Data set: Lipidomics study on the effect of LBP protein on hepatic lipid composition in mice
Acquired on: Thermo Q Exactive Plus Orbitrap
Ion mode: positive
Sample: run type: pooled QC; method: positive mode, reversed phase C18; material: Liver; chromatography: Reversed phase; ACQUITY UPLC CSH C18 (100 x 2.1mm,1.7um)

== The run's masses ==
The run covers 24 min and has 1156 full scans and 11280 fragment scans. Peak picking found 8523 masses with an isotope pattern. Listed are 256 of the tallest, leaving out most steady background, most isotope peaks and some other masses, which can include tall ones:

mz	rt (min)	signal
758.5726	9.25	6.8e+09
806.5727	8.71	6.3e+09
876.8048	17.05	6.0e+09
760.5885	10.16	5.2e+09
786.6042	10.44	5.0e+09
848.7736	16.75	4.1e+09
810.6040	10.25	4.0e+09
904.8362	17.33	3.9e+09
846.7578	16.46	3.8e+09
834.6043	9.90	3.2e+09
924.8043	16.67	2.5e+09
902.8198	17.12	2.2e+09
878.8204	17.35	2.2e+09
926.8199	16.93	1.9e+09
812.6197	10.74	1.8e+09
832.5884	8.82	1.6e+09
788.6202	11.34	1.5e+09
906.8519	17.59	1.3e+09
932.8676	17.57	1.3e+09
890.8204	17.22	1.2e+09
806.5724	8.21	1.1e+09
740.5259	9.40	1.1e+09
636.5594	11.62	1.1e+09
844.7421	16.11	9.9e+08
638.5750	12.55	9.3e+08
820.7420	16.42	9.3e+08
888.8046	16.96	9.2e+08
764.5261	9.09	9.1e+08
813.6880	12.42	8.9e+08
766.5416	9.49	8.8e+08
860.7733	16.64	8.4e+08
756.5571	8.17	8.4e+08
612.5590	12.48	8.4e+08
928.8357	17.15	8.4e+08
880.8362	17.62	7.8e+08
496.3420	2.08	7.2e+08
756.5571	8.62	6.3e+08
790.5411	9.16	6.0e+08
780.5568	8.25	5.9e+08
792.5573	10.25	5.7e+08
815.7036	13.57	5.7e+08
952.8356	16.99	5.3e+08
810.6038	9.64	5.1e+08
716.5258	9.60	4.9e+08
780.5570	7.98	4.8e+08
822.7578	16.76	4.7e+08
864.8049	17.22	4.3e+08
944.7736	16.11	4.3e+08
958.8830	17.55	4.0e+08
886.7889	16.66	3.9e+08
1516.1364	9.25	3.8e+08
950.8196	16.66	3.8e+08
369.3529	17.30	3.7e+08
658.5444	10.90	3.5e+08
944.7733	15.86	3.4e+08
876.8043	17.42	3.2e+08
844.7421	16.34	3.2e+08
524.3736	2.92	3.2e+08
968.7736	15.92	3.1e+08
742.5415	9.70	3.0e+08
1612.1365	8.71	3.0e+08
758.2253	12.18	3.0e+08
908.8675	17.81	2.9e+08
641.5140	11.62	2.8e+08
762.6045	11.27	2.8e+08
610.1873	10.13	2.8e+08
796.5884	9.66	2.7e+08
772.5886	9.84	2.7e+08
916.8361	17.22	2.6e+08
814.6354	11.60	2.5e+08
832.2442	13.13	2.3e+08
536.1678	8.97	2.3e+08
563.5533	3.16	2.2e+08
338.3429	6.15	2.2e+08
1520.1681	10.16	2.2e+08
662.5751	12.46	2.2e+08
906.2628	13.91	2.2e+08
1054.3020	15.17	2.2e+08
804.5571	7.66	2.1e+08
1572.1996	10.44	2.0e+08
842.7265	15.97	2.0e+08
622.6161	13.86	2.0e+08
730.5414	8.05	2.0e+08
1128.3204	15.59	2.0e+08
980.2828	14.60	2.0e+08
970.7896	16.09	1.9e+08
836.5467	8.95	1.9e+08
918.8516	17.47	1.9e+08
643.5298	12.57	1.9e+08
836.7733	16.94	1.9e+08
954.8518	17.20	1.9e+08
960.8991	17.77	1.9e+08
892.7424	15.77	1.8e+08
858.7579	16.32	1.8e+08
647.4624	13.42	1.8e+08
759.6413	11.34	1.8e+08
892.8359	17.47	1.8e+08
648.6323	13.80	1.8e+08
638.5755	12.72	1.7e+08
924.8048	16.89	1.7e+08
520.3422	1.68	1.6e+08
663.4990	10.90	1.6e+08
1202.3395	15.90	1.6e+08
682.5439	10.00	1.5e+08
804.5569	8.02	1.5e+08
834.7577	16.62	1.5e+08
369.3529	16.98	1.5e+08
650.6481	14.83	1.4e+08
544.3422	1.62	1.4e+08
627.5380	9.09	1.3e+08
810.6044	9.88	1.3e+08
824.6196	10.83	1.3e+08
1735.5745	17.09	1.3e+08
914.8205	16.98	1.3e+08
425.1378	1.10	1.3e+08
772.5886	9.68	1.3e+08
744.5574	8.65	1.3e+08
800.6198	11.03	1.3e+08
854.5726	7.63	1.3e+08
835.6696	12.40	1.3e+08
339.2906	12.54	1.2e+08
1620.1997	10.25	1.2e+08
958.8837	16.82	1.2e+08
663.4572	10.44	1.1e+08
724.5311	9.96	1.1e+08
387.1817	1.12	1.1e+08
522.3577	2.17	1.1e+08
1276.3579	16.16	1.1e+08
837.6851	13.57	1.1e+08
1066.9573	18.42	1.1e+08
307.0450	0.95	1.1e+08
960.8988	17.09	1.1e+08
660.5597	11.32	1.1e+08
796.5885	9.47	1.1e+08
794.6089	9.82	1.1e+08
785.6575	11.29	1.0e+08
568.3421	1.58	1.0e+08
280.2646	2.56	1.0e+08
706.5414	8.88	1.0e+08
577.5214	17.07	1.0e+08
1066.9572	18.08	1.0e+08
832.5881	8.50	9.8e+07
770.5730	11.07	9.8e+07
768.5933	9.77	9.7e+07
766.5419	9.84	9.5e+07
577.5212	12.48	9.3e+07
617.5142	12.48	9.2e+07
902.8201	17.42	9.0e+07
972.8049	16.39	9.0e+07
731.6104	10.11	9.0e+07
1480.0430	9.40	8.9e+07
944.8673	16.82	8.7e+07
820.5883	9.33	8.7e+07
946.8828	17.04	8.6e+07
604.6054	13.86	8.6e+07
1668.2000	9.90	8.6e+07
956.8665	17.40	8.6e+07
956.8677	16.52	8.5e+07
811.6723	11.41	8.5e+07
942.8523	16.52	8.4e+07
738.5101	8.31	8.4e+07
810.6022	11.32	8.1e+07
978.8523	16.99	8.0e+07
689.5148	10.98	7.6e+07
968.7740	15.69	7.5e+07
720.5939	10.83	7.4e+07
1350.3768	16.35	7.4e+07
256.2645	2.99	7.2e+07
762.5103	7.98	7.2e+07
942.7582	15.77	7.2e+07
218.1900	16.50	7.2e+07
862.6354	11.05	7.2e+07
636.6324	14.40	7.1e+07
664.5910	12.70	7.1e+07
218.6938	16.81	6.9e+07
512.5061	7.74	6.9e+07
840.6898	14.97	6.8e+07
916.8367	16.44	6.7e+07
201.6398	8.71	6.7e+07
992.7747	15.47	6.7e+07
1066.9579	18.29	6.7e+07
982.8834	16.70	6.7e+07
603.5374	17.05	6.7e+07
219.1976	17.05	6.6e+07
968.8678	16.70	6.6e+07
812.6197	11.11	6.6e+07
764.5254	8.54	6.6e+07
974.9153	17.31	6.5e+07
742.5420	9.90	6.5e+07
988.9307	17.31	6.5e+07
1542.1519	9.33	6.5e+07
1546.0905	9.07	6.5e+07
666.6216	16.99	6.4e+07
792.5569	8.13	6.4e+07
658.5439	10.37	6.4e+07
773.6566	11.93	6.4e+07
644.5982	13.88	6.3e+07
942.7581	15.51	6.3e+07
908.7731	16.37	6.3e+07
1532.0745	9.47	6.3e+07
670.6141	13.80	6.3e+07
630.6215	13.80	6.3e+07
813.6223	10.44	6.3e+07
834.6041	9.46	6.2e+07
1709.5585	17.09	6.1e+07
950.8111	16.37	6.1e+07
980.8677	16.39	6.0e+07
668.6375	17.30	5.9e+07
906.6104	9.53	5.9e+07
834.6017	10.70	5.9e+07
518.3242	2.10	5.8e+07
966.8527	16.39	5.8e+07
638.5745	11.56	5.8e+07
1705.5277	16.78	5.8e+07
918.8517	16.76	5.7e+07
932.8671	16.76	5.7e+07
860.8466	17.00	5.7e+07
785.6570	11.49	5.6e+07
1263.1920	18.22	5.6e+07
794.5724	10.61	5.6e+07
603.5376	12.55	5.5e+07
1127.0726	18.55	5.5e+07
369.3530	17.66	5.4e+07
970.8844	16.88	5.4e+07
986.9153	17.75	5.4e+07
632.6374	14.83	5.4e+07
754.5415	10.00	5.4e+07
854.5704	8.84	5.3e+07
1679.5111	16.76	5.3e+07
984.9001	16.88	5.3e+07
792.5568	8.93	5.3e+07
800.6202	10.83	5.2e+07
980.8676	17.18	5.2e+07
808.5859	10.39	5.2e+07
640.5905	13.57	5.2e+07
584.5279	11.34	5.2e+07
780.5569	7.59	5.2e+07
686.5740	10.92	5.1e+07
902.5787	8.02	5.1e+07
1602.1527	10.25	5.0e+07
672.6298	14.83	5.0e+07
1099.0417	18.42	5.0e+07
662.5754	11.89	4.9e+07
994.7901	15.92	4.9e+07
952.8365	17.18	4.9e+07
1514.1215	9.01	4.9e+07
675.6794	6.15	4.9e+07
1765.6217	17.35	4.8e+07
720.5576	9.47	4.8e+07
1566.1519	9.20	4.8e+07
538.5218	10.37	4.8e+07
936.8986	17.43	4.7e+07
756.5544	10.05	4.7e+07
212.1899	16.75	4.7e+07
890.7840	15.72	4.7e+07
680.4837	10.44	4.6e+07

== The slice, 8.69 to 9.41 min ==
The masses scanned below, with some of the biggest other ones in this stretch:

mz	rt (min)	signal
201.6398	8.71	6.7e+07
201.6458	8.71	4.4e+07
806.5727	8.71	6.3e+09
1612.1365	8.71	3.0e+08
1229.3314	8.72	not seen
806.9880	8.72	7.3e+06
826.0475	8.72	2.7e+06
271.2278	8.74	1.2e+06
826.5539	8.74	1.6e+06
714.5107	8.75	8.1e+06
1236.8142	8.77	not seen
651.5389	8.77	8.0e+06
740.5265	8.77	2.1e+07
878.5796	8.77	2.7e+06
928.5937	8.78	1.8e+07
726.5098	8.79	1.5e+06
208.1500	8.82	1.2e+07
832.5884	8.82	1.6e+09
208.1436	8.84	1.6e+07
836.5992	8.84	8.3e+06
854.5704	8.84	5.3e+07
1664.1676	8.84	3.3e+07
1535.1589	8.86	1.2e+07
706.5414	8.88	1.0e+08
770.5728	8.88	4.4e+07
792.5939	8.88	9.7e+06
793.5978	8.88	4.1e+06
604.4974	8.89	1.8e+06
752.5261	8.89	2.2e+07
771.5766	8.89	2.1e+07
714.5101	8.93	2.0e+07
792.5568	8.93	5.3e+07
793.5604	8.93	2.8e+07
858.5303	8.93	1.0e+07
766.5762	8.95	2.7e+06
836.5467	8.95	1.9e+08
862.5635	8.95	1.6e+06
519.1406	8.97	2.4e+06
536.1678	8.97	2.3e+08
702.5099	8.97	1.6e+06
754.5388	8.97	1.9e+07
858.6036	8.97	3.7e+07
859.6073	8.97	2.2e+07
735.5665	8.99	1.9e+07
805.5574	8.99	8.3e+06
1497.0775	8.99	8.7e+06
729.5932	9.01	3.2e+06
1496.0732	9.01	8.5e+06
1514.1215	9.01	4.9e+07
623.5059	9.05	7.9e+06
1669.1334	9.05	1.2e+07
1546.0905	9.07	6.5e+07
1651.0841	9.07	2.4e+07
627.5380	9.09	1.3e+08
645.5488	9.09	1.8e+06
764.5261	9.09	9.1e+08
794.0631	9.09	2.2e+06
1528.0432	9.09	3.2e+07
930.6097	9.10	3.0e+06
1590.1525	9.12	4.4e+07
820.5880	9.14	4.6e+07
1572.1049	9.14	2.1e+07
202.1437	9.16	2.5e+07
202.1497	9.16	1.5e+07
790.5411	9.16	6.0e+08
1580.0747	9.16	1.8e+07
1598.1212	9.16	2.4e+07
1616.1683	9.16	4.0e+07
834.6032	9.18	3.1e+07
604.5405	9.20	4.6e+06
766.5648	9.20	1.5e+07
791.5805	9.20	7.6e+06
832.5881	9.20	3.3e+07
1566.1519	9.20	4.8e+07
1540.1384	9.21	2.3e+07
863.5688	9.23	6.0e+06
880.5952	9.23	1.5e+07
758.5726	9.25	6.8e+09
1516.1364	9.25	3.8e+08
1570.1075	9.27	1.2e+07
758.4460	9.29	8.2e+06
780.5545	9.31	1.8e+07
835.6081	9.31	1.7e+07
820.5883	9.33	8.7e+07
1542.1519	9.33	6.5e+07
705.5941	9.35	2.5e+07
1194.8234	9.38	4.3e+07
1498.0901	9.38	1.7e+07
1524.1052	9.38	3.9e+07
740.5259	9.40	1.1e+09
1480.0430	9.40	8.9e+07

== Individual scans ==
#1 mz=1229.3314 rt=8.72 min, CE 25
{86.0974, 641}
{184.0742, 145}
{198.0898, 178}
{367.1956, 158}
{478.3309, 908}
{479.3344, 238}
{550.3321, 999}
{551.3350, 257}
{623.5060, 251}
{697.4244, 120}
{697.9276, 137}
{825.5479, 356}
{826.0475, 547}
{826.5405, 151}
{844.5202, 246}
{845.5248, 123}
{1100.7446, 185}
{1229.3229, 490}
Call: Low-mass fragments fit 86.0974 C5H12N+.

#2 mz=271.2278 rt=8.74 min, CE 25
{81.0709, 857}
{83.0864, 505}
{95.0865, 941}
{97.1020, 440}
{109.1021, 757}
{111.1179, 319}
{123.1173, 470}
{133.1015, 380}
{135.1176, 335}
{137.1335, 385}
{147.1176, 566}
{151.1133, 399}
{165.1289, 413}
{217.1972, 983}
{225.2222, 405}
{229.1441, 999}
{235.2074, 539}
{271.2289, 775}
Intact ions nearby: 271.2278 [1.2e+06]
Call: Ion C16H31O3+, likely [M+H]+ of C16H30O3; structure open. Confidence 0.89.
Peak assignments: 271.2289 precursor | 235.2074 C16H27O+ loss of 2 H2O | 225.2222 C15H29O+ loss of CH2O2 | 217.1972 C16H25+ loss of 3 H2O | 147.1176 C11H15+ | 137.1335 C10H17+ loss of C6H14O3 | 135.1176 C10H15+ | 133.1015 C10H13+ | 123.1173 C9H15+ loss of C7H16O3 | 111.1179 C8H15+ loss of C8H16O3 | 109.1021 C8H13+ loss of C8H18O3 | 97.1020 C7H13+ loss of C9H18O3 | 95.0865 C7H11+ loss of C9H20O3 | 83.0864 C6H11+ loss of C10H20O3 | 81.0709 C6H9+ loss of C10H22O3

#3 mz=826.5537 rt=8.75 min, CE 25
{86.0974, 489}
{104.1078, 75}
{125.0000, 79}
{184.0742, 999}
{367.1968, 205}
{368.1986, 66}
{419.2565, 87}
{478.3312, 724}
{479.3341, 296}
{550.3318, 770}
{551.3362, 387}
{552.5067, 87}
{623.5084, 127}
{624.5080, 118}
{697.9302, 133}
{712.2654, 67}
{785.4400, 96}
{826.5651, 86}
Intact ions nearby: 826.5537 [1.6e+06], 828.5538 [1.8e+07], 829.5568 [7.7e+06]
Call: Low-mass fragments fit 104.1078 C5H14NO+, 86.0974 C5H12N+.

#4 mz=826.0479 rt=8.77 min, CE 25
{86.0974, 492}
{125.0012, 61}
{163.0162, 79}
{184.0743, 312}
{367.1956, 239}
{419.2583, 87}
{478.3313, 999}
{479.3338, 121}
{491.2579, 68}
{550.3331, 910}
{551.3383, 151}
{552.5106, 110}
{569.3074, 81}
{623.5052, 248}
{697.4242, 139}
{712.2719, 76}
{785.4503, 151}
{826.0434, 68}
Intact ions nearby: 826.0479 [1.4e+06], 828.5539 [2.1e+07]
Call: Low-mass fragments fit 86.0974 C5H12N+.

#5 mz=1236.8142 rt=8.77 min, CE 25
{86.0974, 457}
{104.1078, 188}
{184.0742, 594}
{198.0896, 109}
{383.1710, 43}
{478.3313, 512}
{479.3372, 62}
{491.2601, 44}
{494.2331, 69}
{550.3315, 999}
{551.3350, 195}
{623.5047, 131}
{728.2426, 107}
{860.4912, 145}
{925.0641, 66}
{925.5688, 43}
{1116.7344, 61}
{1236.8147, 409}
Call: Low-mass fragments fit 104.1078 C5H14NO+, 86.0974 C5H12N+. Often a marker: 104.1078 (choline); isomers are possible.

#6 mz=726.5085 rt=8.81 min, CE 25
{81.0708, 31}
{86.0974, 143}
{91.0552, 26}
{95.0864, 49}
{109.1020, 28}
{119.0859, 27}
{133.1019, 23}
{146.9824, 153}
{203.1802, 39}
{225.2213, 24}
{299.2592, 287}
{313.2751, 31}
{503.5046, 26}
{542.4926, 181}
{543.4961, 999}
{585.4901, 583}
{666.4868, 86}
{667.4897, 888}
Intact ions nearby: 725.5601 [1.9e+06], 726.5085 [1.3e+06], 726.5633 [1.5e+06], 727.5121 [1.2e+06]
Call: Ion C40H73NO8P+, likely [M+H]+ of C40H72NO8P; structure open. The spectrum may be mixed.

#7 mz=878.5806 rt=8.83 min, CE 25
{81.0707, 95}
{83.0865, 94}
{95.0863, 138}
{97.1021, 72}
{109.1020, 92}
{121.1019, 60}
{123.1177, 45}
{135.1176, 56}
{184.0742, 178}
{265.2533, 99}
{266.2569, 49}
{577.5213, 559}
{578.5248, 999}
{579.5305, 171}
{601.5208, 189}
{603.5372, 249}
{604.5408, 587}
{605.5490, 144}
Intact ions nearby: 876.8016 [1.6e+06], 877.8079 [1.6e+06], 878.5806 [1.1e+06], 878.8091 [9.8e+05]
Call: Low-mass fragments fit 135.1176 C10H15+, 109.1020 C8H13+, 97.1021 C7H13+, 95.0863 C7H11+, 83.0865 C6H11+, 81.0707 C6H9+.

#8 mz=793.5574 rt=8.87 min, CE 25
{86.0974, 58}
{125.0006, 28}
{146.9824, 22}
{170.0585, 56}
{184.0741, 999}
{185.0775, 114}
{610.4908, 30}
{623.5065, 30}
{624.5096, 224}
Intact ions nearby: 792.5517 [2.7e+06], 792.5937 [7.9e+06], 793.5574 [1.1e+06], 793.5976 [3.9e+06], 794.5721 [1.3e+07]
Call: Best ion formula, uncertain: C45H79NO8P+. The spectrum may be mixed.

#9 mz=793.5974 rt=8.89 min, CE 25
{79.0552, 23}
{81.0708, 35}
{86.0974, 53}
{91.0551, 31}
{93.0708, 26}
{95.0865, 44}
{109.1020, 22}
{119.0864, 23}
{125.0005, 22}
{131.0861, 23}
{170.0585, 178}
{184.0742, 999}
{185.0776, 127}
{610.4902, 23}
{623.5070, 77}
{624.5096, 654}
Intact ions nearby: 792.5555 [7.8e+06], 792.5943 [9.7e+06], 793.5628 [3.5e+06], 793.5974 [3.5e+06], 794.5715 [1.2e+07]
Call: Probably PC O-38:6, C46H82NO7P, as [M+H]+. What was isolated is the M+1 isotope of that ion. Confidence 0.83.

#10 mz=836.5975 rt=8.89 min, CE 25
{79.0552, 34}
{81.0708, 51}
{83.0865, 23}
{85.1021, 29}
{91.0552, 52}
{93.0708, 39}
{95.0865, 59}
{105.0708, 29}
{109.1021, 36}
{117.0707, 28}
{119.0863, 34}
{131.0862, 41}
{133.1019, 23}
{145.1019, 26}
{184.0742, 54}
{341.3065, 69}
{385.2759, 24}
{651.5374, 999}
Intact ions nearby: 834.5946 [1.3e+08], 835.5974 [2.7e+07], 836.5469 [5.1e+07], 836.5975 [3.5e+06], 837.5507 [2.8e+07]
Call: Low-mass fragments fit 95.0865 C7H11+, 91.0552 C7H7+, 81.0708 C6H9+. The spectrum may be mixed.

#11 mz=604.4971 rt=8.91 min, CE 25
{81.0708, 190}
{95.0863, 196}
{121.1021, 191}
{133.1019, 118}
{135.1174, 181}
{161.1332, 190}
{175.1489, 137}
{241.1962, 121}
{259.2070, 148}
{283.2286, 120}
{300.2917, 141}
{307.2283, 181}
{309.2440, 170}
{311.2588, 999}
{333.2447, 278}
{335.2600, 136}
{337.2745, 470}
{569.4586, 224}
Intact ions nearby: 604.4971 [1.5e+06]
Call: [M+NH4]+ of DG 34:5, C37H62O5 (rule-based lipid annotation).
Peak assignments: 335.2600 C21H35O3+ | 333.2447 C21H33O3+ | 309.2440 C19H33O3+ | 307.2283 C19H31O3+ | 300.2917 C18H38NO2+ | 283.2286 C17H31O3+ | 259.2070 C18H27O+ | 241.1962 C18H25+ | 175.1489 C13H19+ | 161.1332 C12H17+ | 135.1174 C10H15+ | 133.1019 C10H13+ | 95.0863 C7H11+ | 81.0708 C6H9+

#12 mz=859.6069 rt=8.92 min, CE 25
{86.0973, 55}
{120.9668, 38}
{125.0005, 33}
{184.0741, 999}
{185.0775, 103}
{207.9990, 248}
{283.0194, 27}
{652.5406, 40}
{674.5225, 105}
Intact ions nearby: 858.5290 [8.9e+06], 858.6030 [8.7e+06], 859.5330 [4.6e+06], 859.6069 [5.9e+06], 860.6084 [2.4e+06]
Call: [M+H]+ of PC 42:8, C50H84NO8P. What was isolated is the M+1 isotope of that ion. Confidence 0.90.

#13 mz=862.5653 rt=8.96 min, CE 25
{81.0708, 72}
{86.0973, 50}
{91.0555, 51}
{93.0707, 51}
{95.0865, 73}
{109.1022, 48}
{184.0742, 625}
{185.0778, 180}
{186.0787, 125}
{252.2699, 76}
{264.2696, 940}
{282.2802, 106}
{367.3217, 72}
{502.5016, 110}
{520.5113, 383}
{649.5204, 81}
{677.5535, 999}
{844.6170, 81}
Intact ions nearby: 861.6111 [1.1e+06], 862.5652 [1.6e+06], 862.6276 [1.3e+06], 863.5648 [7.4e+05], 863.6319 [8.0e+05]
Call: Level 3: PS 42:7 | C48H80NO10P | [M+H]+.
Peak assignments: 649.5204 C36H74O7P+ | 520.5113 C34H66NO2+ | 502.5016 C34H64NO+ | 252.2699 C17H34N+ | 109.1022 C8H13+ | 95.0865 C7H11+ | 93.0707 C7H9+ | 91.0555 C7H7+ | 81.0708 C6H9+

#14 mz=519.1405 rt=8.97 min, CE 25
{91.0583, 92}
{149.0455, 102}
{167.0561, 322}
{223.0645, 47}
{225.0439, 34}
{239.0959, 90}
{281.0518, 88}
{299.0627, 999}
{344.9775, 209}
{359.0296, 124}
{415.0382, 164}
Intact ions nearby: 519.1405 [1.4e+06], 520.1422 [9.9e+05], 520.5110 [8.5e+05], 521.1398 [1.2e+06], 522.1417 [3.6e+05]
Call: Likely siloxane background ion. Confidence 0.95.

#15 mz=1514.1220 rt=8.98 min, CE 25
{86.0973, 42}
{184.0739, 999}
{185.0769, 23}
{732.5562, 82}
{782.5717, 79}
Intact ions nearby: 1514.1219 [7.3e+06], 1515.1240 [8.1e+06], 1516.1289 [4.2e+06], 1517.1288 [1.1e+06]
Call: Probably PC 33:1, C41H80NO8P, as [2M+Na]+. Another ion of the same compound would help confirm this. Confidence 0.83.
Peak assignments: 86.0973 C5H12N+

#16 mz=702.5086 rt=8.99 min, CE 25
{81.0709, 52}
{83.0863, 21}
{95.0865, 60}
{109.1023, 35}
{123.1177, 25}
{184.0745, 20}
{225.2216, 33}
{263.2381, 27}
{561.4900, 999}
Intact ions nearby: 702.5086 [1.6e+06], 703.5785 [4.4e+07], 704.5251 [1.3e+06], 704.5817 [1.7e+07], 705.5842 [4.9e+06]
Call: Lipid: PE 33:2 (C38H72NO8P, [M+H]+).
Peak assignments: 95.0865 C7H11+ | 81.0709 C6H9+

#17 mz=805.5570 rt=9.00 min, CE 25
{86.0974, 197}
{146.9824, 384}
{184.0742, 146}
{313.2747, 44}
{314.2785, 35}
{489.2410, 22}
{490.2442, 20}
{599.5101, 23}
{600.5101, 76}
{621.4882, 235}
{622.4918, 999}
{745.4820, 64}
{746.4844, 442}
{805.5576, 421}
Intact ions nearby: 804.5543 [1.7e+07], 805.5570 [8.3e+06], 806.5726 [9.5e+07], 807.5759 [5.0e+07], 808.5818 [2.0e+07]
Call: Probably PC 36:4, C44H80NO8P, as [M+Na]+. What was isolated is the M+1 isotope of that ion. Confidence 0.89.

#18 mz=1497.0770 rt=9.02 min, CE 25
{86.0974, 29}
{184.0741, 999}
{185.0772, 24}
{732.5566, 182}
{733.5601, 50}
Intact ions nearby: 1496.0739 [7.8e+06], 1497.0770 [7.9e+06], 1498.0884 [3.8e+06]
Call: [2M+NH4]+ of PE 36:4, C41H74NO8P. Another ion of the same compound would help confirm this. Confidence 0.91.

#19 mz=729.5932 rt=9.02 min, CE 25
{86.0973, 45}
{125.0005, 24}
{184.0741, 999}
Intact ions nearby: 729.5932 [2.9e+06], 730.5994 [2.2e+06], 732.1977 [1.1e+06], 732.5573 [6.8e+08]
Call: [M+H]+ of SM 36:2;O2, C41H81N2O6P. Confidence 0.97.
Peak assignments: 184.0741 C5H15NO4P+ | 86.0973 C5H12N+

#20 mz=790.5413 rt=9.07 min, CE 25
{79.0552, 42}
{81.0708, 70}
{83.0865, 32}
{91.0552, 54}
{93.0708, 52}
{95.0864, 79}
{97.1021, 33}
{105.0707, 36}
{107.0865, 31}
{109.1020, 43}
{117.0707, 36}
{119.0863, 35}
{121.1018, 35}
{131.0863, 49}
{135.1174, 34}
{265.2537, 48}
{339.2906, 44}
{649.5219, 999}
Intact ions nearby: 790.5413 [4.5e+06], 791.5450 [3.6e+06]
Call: PE 40:7, C45H76NO8P, [M+H]+; phosphatidylethanolamine by its class-specific fragments.
Peak assignments: 131.0863 C10H11+ | 109.1020 C8H13+ | 95.0864 C7H11+ | 93.0708 C7H9+ | 91.0552 C7H7+ | 81.0708 C6H9+ | 79.0552 C6H7+

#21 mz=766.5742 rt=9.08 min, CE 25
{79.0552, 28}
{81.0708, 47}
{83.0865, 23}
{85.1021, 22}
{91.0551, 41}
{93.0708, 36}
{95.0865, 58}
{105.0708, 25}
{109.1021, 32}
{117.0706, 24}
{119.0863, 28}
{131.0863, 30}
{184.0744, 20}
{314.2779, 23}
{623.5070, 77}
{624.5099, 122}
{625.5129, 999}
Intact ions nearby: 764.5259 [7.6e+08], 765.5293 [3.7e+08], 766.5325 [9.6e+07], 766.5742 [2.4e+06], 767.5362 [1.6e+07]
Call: Best ion formula, uncertain: C44H81NO7P+. Confidence 0.82. The spectrum may be mixed.
Peak assignments: 625.5129 C40H67NO4+• | 95.0865 C7H11+ | 91.0551 C7H7+ | 81.0708 C6H9+

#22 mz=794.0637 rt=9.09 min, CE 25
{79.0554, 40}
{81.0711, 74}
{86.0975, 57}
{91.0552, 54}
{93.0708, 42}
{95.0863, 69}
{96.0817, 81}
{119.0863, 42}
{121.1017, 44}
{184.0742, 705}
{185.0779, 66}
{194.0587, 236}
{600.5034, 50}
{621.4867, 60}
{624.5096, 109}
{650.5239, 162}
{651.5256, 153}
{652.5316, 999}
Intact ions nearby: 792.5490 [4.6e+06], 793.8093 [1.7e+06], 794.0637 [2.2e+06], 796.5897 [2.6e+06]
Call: Low-mass fragments fit 96.0817 C6H10N+, 95.0863 C7H11+, 91.0552 C7H7+, 86.0975 C5H12N+, 81.0711 C6H9+.

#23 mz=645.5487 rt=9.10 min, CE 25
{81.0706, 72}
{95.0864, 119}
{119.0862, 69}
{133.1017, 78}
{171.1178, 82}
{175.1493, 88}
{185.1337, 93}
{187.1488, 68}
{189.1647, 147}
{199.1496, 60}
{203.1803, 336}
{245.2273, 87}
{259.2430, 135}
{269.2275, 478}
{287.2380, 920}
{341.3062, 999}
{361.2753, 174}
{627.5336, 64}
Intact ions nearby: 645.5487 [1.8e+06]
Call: Ion formula C41H73O5+; adduct and structure open.

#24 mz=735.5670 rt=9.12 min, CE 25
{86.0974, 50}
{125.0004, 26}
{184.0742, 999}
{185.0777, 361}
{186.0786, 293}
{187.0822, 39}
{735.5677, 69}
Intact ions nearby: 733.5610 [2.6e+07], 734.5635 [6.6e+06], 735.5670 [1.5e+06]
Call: Ranked ion formulas (unconfirmed): C39H80N2O8P+ 0.39.

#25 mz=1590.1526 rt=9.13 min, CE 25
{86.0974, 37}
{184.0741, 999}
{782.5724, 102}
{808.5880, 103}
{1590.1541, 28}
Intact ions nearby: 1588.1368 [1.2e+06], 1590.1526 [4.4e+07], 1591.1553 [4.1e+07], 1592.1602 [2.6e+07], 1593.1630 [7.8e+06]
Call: Probably PC 36:3, C44H82NO8P, as [2M+Na]+. Another ion of the same compound would help confirm this. Confidence 0.71.

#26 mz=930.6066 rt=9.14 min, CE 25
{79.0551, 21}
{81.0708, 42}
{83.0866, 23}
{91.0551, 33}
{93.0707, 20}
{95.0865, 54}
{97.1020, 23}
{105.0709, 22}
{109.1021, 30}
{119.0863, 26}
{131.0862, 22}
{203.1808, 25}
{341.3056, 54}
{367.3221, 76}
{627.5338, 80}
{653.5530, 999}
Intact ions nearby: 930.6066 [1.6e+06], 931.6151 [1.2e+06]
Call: phosphatidylinositol; PI 40:5; C49H85O13P; [M+NH4]+. Only the total of carbons and double bonds is known.
Peak assignments: 653.5530 C36H78O7P+ | 95.0865 C7H11+ | 81.0708 C6H9+

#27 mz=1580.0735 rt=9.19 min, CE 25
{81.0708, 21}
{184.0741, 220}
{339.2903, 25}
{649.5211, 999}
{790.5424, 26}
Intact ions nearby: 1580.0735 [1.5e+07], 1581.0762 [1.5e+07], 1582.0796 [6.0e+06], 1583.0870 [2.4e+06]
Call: Appears at about the same time as scan 20, and together they fit one molecule, C45H76NO8P, as [M+H]+ there and [2M+H]+ here. So this ion is probably C90H153N2O16P2+.

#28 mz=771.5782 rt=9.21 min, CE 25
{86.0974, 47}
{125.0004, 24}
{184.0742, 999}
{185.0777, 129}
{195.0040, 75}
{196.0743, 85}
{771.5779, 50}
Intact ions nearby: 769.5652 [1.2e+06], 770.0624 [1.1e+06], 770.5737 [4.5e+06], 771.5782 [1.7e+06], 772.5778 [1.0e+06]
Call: [M+H]+ of PE 38:3, C43H80NO8P. What was isolated is the M+1 isotope of that ion. Confidence 0.92.

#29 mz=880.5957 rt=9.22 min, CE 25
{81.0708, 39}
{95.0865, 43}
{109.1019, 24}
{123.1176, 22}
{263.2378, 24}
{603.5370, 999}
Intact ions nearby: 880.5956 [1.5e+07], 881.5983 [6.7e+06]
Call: Fragments are those of a phosphatidylinositol. Mass fits PI 36:2, C45H83O13P, as [M+NH4]+.
Peak assignments: 95.0865 C7H11+

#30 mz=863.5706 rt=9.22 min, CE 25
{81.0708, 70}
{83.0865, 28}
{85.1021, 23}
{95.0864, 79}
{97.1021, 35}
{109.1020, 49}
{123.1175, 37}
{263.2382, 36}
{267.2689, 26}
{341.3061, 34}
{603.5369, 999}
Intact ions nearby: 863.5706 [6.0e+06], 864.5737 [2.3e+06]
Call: Comes out with scan 29, and together they fit one molecule, C45H83O13P, as [M+NH4]+ there and [M+H]+ here. So this ion is probably C45H84O13P+.

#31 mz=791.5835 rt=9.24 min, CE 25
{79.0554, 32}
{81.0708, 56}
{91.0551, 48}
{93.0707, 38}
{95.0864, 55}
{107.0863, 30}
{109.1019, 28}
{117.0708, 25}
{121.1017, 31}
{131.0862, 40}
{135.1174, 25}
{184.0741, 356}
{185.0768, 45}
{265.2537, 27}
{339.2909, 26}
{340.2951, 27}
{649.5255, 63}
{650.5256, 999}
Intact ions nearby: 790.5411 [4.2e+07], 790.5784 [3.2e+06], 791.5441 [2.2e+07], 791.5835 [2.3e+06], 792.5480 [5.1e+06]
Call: Low-mass fragments fit 95.0864 C7H11+, 81.0708 C6H9+. The spectrum may be mixed.

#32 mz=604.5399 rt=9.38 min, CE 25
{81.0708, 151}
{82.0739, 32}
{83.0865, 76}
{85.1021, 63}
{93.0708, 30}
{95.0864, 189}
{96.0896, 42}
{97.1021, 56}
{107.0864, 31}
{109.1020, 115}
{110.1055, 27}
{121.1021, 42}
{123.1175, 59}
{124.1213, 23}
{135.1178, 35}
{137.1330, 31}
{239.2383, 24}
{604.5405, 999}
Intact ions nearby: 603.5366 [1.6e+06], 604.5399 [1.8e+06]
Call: Low-mass fragments fit 137.1330 C10H17+, 135.1178 C10H15+, 123.1175 C9H15+, 109.1020 C8H13+, 107.0864 C8H11+, 97.1021 C7H13+, 95.0864 C7H11+, 93.0708 C7H9+, 85.1021 C6H13+, 83.0865 C6H11+, 81.0708 C6H9+.

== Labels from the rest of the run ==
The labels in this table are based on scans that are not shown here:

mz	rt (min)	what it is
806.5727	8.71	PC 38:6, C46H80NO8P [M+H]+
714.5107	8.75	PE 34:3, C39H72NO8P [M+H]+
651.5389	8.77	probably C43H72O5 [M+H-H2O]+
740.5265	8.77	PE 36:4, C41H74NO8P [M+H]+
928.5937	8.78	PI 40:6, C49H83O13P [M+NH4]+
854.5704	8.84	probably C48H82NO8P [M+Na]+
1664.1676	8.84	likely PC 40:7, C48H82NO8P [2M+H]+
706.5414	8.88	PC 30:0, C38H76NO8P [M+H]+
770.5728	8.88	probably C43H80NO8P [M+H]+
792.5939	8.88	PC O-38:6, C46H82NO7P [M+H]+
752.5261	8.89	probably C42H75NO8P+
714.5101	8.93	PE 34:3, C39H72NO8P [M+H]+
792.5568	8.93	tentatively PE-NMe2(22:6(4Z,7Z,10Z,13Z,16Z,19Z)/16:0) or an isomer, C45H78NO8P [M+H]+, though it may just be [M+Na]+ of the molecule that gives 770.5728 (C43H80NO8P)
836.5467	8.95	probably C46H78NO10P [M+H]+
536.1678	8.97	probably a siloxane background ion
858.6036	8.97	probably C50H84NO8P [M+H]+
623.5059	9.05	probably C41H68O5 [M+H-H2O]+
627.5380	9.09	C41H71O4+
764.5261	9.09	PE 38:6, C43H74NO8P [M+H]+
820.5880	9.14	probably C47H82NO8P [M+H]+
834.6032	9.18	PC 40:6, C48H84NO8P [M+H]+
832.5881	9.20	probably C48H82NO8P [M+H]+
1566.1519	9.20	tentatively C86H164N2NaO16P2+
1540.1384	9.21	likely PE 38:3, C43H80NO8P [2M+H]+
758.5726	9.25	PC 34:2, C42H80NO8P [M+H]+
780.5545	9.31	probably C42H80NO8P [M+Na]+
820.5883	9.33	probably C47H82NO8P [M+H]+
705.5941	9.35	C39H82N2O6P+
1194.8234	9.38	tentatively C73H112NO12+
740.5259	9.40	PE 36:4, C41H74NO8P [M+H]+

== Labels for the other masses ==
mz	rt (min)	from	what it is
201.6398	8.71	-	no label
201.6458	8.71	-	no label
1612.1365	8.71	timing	probably [2M+H]+ of the molecule that gives 806.5727 (PC 38:6)
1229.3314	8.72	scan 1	no label
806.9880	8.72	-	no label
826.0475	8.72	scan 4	no label
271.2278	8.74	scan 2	probably C16H30O3 [M+H]+
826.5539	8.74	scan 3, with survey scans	probably an isotope peak of 826.0475
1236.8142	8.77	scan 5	no label
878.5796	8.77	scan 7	no label
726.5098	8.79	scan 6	probably C40H72NO8P [M+H]+ (the spectrum may be mixed)
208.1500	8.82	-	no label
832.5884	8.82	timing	probably [M+H]+ of the molecule that gives 1664.1676 (likely PC 40:7)
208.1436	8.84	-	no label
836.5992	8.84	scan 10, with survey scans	probably an isotope peak of 832.5884
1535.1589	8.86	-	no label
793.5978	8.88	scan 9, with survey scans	probably an isotope peak of 792.5939
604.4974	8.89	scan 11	DG 34:5, C37H62O5 [M+NH4]+
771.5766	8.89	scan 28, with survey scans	probably an isotope peak of 770.5728
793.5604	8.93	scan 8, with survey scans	probably an isotope peak of 792.5568
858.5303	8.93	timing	probably [M+Na]+ of the molecule that gives 836.5467 (C46H78NO10P)
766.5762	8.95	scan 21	tentatively C44H81NO7P+ (the spectrum may be mixed)
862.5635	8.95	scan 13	PS 42:7, C48H80NO10P [M+H]+
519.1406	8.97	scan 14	probably a siloxane background ion
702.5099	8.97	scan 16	PE 33:2, C38H72NO8P [M+H]+
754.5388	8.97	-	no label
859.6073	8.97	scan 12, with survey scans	probably an isotope peak of 858.6036
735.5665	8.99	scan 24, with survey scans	probably an isotope peak of 732.5571
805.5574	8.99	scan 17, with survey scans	probably an isotope peak of 804.5540
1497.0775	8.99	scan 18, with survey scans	probably an isotope peak of 1496.0732, and not the ion that its scan alone suggests
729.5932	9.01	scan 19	SM 36:2;O2, C41H81N2O6P [M+H]+
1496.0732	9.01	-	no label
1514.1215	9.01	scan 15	likely PC 33:1, C41H80NO8P [2M+Na]+
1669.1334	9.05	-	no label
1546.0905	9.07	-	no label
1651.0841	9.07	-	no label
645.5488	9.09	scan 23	probably C41H73O5+
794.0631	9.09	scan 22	no label
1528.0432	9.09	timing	probably [2M+H]+ of the molecule that gives 764.5261 (PE 38:6)
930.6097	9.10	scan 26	PI 40:5, C49H85O13P [M+NH4]+
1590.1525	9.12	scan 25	likely PC 36:3, C44H82NO8P [2M+Na]+
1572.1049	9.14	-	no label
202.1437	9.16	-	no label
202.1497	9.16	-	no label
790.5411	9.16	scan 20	PE 40:7, C45H76NO8P [M+H]+
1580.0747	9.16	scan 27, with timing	probably [2M+H]+ of the molecule that gives 790.5411 (PE 40:7)
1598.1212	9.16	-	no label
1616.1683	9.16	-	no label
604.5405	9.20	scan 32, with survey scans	probably an isotope peak of 603.5373
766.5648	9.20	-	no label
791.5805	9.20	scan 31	no label
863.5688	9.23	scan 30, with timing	probably [M+H]+ of the molecule that gives 880.5952 (PI 36:2)
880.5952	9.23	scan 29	PI 36:2, C45H83O13P [M+NH4]+
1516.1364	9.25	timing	probably [2M+H]+ of the molecule that gives 758.5726 (PC 34:2)
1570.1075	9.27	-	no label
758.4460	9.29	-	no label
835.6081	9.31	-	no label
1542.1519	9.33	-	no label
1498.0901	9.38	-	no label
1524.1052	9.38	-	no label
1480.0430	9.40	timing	probably [2M+H]+ of the molecule that gives 740.5259 (PE 36:4)

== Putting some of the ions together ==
- At 8.71 min, 2 masses probably come from one molecule, PC 38:6 (C46H80NO8P): 806.5727 [M+H]+ and 1612.1365 [2M+H]+.
- At 8.84 min, 2 masses probably come from one molecule, likely PC 40:7 (C48H82NO8P): 1664.1676 [2M+H]+ and 832.5884 [M+H]+.
- At 8.95 min, 2 masses probably come from one molecule, C46H78NO10P: 836.5467 [M+H]+ and 858.5303 [M+Na]+.
- At 9.09 min, 2 masses probably come from one molecule, PE 38:6 (C43H74NO8P): 764.5261 [M+H]+ and 1528.0432 [2M+H]+.
- At 9.16 min, 2 masses probably come from one molecule, PE 40:7 (C45H76NO8P): 790.5411 [M+H]+ and 1580.0747 [2M+H]+.
- At 9.23 min, 2 masses probably come from one molecule, PI 36:2 (C45H83O13P): 880.5952 [M+NH4]+ and 863.5688 [M+H]+.
- At 9.25 min, 2 masses probably come from one molecule, PC 34:2 (C42H80NO8P): 758.5726 [M+H]+ and 1516.1364 [2M+H]+.
- At 9.40 min, 2 masses probably come from one molecule, PE 36:4 (C41H74NO8P): 740.5259 [M+H]+ and 1480.0430 [2M+H]+.